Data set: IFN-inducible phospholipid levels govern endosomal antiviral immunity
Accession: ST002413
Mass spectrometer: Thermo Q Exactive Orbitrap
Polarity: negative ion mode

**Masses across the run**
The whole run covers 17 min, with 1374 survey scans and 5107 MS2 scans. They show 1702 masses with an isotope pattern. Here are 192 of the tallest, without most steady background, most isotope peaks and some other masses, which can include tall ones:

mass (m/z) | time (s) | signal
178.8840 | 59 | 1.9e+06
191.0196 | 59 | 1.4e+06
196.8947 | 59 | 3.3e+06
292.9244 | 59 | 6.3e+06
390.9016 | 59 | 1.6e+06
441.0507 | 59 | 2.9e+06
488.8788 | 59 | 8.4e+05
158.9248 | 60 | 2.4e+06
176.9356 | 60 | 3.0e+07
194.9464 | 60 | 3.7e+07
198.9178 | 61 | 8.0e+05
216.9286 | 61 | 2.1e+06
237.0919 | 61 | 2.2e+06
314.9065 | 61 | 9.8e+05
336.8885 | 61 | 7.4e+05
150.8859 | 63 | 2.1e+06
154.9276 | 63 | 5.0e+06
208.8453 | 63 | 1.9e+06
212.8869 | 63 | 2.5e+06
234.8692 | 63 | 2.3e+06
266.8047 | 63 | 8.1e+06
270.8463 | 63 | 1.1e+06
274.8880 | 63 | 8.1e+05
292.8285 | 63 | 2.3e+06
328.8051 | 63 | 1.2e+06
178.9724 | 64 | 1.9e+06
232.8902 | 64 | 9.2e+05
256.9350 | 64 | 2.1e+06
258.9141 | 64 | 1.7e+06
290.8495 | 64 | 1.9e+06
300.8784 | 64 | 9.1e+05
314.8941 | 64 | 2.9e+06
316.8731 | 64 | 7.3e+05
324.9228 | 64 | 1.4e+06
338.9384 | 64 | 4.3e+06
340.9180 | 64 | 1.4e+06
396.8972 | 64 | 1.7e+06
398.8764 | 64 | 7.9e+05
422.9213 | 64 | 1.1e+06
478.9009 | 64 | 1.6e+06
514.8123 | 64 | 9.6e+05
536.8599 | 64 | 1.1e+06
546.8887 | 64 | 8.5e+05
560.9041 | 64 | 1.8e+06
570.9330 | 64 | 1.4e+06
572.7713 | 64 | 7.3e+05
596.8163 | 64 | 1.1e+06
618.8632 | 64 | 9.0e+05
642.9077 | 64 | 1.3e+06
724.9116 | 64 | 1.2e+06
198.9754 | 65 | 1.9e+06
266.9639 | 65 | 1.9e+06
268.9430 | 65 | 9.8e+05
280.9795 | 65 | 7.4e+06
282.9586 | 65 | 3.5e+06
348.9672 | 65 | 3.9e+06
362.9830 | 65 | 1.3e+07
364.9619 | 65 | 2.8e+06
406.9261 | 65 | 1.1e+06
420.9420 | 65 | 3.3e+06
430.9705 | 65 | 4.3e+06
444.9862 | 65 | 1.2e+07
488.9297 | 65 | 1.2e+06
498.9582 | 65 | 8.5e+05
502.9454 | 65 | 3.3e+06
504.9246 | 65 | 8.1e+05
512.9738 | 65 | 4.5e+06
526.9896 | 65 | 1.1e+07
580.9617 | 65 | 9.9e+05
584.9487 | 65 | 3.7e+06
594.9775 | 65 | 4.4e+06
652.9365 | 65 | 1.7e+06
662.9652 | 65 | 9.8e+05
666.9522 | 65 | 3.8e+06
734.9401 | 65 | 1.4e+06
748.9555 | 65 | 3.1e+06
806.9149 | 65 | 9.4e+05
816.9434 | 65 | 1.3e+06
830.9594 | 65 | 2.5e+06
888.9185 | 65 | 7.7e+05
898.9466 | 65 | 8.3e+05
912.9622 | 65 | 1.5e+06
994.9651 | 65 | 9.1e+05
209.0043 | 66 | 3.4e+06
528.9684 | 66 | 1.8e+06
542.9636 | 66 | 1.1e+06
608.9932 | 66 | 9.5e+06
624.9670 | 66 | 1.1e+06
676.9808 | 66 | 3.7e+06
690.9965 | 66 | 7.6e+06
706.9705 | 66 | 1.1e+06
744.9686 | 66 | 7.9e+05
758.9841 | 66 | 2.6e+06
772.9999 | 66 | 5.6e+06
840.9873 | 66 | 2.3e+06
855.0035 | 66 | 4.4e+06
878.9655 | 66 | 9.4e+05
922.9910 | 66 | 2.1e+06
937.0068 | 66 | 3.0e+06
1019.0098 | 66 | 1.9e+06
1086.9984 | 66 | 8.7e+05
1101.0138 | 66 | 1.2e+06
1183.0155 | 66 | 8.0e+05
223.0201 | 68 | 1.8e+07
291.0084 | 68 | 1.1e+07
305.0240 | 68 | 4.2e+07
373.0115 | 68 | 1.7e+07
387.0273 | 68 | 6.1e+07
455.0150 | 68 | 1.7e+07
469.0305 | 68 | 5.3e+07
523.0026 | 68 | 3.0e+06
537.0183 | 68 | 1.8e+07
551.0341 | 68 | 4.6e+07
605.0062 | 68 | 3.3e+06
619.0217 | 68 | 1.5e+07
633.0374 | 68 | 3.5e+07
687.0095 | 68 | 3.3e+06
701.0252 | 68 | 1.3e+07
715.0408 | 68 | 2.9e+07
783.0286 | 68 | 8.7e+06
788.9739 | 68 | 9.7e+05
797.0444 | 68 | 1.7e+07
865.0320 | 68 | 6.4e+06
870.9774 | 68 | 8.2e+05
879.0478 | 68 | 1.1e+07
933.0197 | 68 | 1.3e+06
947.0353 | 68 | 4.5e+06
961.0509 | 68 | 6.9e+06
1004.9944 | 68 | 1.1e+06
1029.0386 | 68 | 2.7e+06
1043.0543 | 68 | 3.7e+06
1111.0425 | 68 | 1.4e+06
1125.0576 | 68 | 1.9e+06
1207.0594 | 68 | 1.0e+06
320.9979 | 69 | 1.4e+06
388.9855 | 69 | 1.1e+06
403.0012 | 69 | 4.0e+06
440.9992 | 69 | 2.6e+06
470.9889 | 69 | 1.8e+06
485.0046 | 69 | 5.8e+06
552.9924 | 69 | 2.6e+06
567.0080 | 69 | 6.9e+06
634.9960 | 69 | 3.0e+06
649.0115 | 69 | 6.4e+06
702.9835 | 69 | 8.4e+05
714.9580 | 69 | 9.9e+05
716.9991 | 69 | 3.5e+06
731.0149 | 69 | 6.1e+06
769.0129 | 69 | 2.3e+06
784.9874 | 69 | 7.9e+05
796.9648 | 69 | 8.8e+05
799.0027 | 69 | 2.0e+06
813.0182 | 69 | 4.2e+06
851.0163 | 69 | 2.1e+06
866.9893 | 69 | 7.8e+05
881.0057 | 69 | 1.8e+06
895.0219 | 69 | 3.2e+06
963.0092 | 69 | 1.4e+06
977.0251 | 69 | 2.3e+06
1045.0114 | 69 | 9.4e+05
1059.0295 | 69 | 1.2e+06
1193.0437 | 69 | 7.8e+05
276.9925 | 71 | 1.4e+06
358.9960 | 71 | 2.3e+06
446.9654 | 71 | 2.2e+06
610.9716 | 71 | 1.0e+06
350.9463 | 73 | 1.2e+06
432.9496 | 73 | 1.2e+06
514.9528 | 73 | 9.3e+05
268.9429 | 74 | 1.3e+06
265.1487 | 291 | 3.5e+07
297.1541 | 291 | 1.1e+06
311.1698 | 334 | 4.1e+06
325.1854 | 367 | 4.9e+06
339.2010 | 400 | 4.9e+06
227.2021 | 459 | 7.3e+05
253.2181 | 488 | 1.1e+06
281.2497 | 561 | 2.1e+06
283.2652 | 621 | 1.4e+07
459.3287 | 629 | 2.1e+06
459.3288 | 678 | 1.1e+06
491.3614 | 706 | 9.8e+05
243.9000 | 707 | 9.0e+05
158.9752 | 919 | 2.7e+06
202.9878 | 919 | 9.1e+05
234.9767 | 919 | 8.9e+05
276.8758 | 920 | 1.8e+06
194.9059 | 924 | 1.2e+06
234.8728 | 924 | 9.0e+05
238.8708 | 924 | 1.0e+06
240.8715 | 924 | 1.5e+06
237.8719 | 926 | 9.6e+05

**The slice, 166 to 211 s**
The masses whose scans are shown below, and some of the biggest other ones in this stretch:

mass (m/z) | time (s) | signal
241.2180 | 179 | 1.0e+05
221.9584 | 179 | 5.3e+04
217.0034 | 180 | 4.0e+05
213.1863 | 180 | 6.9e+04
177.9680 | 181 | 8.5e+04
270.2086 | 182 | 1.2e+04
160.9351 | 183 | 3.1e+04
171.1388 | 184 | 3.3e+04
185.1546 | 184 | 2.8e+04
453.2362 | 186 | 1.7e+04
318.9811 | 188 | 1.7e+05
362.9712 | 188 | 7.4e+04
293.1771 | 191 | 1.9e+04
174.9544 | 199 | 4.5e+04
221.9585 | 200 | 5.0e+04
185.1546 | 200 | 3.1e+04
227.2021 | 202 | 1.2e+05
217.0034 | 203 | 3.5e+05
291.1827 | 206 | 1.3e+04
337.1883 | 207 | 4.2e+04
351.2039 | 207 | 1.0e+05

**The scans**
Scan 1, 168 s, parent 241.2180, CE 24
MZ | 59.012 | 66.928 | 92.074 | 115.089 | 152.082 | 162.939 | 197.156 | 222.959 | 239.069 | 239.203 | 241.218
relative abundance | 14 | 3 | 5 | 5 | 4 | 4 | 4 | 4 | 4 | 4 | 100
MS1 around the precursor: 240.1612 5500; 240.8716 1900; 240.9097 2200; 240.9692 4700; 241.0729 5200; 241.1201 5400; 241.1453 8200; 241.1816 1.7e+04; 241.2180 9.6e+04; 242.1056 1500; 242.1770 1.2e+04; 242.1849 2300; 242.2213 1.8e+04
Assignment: Tentative composition C15H29O2-. This scan alone may not settle the call.

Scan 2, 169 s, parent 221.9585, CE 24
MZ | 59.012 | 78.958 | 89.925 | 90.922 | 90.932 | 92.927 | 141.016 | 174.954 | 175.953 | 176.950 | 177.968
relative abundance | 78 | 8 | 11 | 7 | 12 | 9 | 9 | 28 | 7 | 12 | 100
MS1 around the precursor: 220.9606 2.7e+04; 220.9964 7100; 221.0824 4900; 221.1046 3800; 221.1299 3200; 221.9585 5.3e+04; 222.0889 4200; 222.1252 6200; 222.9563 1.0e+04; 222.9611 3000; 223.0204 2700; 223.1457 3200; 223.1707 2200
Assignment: Likely inorganic or metal-containing ion.

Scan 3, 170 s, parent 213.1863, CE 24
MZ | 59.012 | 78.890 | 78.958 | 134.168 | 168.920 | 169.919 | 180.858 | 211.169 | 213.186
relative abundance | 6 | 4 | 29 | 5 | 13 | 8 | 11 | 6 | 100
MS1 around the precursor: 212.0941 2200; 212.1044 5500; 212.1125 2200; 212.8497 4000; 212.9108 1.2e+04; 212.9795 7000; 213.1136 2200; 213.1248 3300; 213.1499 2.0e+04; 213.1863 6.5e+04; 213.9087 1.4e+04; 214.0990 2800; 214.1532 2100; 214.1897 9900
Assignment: Tentative composition C13H25O2-. This scan alone may not settle the call. The spectrum may be mixed.

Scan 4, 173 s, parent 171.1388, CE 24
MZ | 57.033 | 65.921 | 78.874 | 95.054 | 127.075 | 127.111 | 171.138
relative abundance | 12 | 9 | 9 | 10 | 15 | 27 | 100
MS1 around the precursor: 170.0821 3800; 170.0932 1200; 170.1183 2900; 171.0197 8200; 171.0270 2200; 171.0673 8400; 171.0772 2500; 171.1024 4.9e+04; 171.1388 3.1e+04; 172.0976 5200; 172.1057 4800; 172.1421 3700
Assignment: Composition C10H19O2-; not identified further. This scan alone may not settle the call. The spectrum may be mixed.

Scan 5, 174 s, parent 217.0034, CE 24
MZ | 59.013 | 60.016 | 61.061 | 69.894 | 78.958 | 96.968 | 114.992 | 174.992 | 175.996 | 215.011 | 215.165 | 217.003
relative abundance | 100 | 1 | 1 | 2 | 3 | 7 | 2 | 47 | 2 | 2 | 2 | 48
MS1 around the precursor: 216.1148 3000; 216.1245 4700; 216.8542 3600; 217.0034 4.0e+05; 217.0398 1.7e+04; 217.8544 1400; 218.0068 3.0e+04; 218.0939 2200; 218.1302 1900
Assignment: Mass differences fit C2H2O to 174.992. Formula candidates: C4H11O6P2-, score 0.73. Top candidate: [M-H]- of C4H12O6P2. If C4H11O6P2-: assigned ions: 174.992 C2H9O5P2-, 59.013 C2H3O2-. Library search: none.

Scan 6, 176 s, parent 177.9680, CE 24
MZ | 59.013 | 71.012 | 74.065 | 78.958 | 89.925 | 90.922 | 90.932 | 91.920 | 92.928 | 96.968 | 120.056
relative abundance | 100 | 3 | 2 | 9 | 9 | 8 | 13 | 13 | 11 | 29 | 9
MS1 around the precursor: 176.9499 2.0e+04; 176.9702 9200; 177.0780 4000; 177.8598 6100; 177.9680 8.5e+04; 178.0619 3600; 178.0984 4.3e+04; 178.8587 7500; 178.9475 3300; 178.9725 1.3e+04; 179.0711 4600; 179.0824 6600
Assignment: Likely inorganic or metal-containing ion.

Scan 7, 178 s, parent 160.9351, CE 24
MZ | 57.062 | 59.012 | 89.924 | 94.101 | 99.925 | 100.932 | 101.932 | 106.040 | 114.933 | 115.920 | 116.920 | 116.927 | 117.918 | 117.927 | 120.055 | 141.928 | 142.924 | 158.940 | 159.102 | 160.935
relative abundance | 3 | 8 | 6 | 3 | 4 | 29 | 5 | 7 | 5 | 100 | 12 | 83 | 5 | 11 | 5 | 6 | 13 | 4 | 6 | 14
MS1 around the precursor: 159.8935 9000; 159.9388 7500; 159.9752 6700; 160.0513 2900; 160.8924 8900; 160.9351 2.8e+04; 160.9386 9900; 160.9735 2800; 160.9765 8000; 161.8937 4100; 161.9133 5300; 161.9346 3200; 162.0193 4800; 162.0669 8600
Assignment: Likely inorganic or metal-containing ion. The spectrum may be mixed.

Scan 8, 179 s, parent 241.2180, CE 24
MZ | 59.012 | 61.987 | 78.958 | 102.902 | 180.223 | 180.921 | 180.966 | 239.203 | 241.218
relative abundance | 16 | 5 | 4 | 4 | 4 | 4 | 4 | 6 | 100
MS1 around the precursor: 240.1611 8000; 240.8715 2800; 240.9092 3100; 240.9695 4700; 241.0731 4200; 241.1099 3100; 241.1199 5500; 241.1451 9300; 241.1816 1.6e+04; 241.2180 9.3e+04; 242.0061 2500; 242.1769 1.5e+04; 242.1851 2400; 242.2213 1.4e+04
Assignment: Tentative composition C15H29O2-. This scan alone may not settle the call.

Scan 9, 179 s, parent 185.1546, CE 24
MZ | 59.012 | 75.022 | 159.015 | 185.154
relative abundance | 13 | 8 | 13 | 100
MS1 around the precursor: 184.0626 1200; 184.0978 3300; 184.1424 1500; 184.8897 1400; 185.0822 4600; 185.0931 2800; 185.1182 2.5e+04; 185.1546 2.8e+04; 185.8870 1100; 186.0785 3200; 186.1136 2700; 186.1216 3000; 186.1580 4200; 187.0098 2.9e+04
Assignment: Tentative composition C11H21O2-. The spectrum may be mixed.

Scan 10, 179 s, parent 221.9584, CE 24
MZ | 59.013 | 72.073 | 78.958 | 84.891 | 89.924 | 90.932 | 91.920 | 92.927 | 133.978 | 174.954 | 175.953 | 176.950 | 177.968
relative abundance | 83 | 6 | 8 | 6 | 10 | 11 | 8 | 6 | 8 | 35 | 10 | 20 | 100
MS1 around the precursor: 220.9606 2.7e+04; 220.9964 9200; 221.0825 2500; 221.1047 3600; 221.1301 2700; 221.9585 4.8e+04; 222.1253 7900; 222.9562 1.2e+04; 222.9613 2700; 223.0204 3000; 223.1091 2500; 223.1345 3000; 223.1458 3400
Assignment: Likely inorganic or metal-containing ion.

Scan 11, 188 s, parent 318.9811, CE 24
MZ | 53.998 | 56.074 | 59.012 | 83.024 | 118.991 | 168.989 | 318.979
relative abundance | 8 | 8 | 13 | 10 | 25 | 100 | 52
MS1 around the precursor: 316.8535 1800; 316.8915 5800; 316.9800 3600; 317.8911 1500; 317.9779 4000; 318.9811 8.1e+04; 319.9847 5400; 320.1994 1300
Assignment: No formula scored well. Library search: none.

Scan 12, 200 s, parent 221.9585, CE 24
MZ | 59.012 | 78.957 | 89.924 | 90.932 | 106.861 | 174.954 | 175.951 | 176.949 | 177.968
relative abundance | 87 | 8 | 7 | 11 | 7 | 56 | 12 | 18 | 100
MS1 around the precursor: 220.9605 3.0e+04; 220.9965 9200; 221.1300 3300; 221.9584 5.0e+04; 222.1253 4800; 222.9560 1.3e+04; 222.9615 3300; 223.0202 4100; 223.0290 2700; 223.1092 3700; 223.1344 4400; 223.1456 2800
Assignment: Likely inorganic or metal-containing ion.

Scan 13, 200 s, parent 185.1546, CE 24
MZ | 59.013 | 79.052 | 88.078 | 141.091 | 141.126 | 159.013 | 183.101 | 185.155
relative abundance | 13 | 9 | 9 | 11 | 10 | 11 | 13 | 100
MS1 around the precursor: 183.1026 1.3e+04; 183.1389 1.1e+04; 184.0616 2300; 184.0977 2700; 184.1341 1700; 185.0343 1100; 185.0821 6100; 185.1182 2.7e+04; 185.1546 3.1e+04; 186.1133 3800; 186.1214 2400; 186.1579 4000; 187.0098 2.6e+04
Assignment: C11H21O2-; most likely C11H22O2 as [M-H]-. No structure assigned. The spectrum may be mixed.

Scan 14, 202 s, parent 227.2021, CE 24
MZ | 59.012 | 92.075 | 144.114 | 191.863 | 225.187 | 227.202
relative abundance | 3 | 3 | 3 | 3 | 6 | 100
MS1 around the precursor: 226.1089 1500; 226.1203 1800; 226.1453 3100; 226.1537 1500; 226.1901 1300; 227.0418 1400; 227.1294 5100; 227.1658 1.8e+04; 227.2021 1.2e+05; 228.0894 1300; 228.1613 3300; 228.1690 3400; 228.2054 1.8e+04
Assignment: Composition C14H27O2-; not identified further.

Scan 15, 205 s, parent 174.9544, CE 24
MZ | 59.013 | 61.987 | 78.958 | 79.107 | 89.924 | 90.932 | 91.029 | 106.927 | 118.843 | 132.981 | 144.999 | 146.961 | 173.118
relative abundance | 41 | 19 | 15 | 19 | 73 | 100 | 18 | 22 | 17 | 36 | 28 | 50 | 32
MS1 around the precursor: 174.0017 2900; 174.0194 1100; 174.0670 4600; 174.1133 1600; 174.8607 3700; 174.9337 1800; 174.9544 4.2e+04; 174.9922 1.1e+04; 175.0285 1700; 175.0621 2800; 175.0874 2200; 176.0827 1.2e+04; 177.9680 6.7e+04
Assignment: Likely inorganic or metal-containing ion.

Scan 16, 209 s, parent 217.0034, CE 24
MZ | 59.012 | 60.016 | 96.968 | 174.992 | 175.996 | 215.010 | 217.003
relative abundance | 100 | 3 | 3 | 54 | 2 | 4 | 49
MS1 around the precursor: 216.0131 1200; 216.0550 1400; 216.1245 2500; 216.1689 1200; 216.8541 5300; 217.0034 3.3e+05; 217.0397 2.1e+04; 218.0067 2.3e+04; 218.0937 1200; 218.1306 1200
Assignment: Mass differences fit C2H2O to 174.992. Formula candidates: C5H5N4O4S-, score 0.55; C4H11O6P2-, score 0.41. Top candidate: [M-H]- of C5H6N4O4S. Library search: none.

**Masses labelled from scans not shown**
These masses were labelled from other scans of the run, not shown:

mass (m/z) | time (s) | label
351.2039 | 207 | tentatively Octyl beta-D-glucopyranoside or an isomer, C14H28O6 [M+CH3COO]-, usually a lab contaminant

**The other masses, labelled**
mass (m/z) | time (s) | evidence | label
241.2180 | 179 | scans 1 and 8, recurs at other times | tentatively C15H29O2- (perhaps background, or a peak's tail)
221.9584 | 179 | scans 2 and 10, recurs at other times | probably an inorganic or metal-containing ion (perhaps background, or a peak's tail)
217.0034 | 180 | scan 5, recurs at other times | unknown (perhaps background, or a peak's tail)
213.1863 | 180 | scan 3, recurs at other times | tentatively C13H25O2- (the spectrum may be mixed) (perhaps background, or a peak's tail)
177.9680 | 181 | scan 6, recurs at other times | probably an inorganic or metal-containing ion (perhaps background, or a peak's tail)
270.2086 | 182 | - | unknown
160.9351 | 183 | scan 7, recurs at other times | probably an inorganic or metal-containing ion (perhaps background, or a peak's tail)
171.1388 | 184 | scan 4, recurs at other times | probably C10H19O2- (the spectrum may be mixed) (perhaps background, or a peak's tail)
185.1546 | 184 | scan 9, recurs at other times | tentatively C11H21O2- (the spectrum may be mixed) (perhaps background, or a peak's tail)
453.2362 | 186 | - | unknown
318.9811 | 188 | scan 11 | unknown
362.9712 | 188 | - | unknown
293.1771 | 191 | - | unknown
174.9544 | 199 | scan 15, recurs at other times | probably an inorganic or metal-containing ion (perhaps background, or a peak's tail)
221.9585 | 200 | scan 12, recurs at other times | probably an inorganic or metal-containing ion (perhaps background, or a peak's tail)
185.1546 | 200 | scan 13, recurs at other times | probably C11H22O2 [M-H]- (the spectrum may be mixed) (perhaps background, or a peak's tail)
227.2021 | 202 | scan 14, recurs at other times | probably C14H27O2- (perhaps background, or a peak's tail)
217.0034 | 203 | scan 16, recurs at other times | unknown (perhaps background, or a peak's tail)
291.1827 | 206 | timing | probably [M-H]- of the molecule that gives 351.2039 (tentatively Octyl beta-D-glucopyranoside or an isomer), usually a lab contaminant
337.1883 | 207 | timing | probably [M+HCOO]- of the molecule that gives 351.2039 (tentatively Octyl beta-D-glucopyranoside or an isomer), usually a lab contaminant

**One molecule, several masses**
- At 207 s, 3 masses probably come from one molecule, tentatively Octyl beta-D-glucopyranoside or an isomer (C14H28O6), usually a lab contaminant: 351.2039 [M+CH3COO]-, 291.1827 [M-H]- and 337.1883 [M+HCOO]-.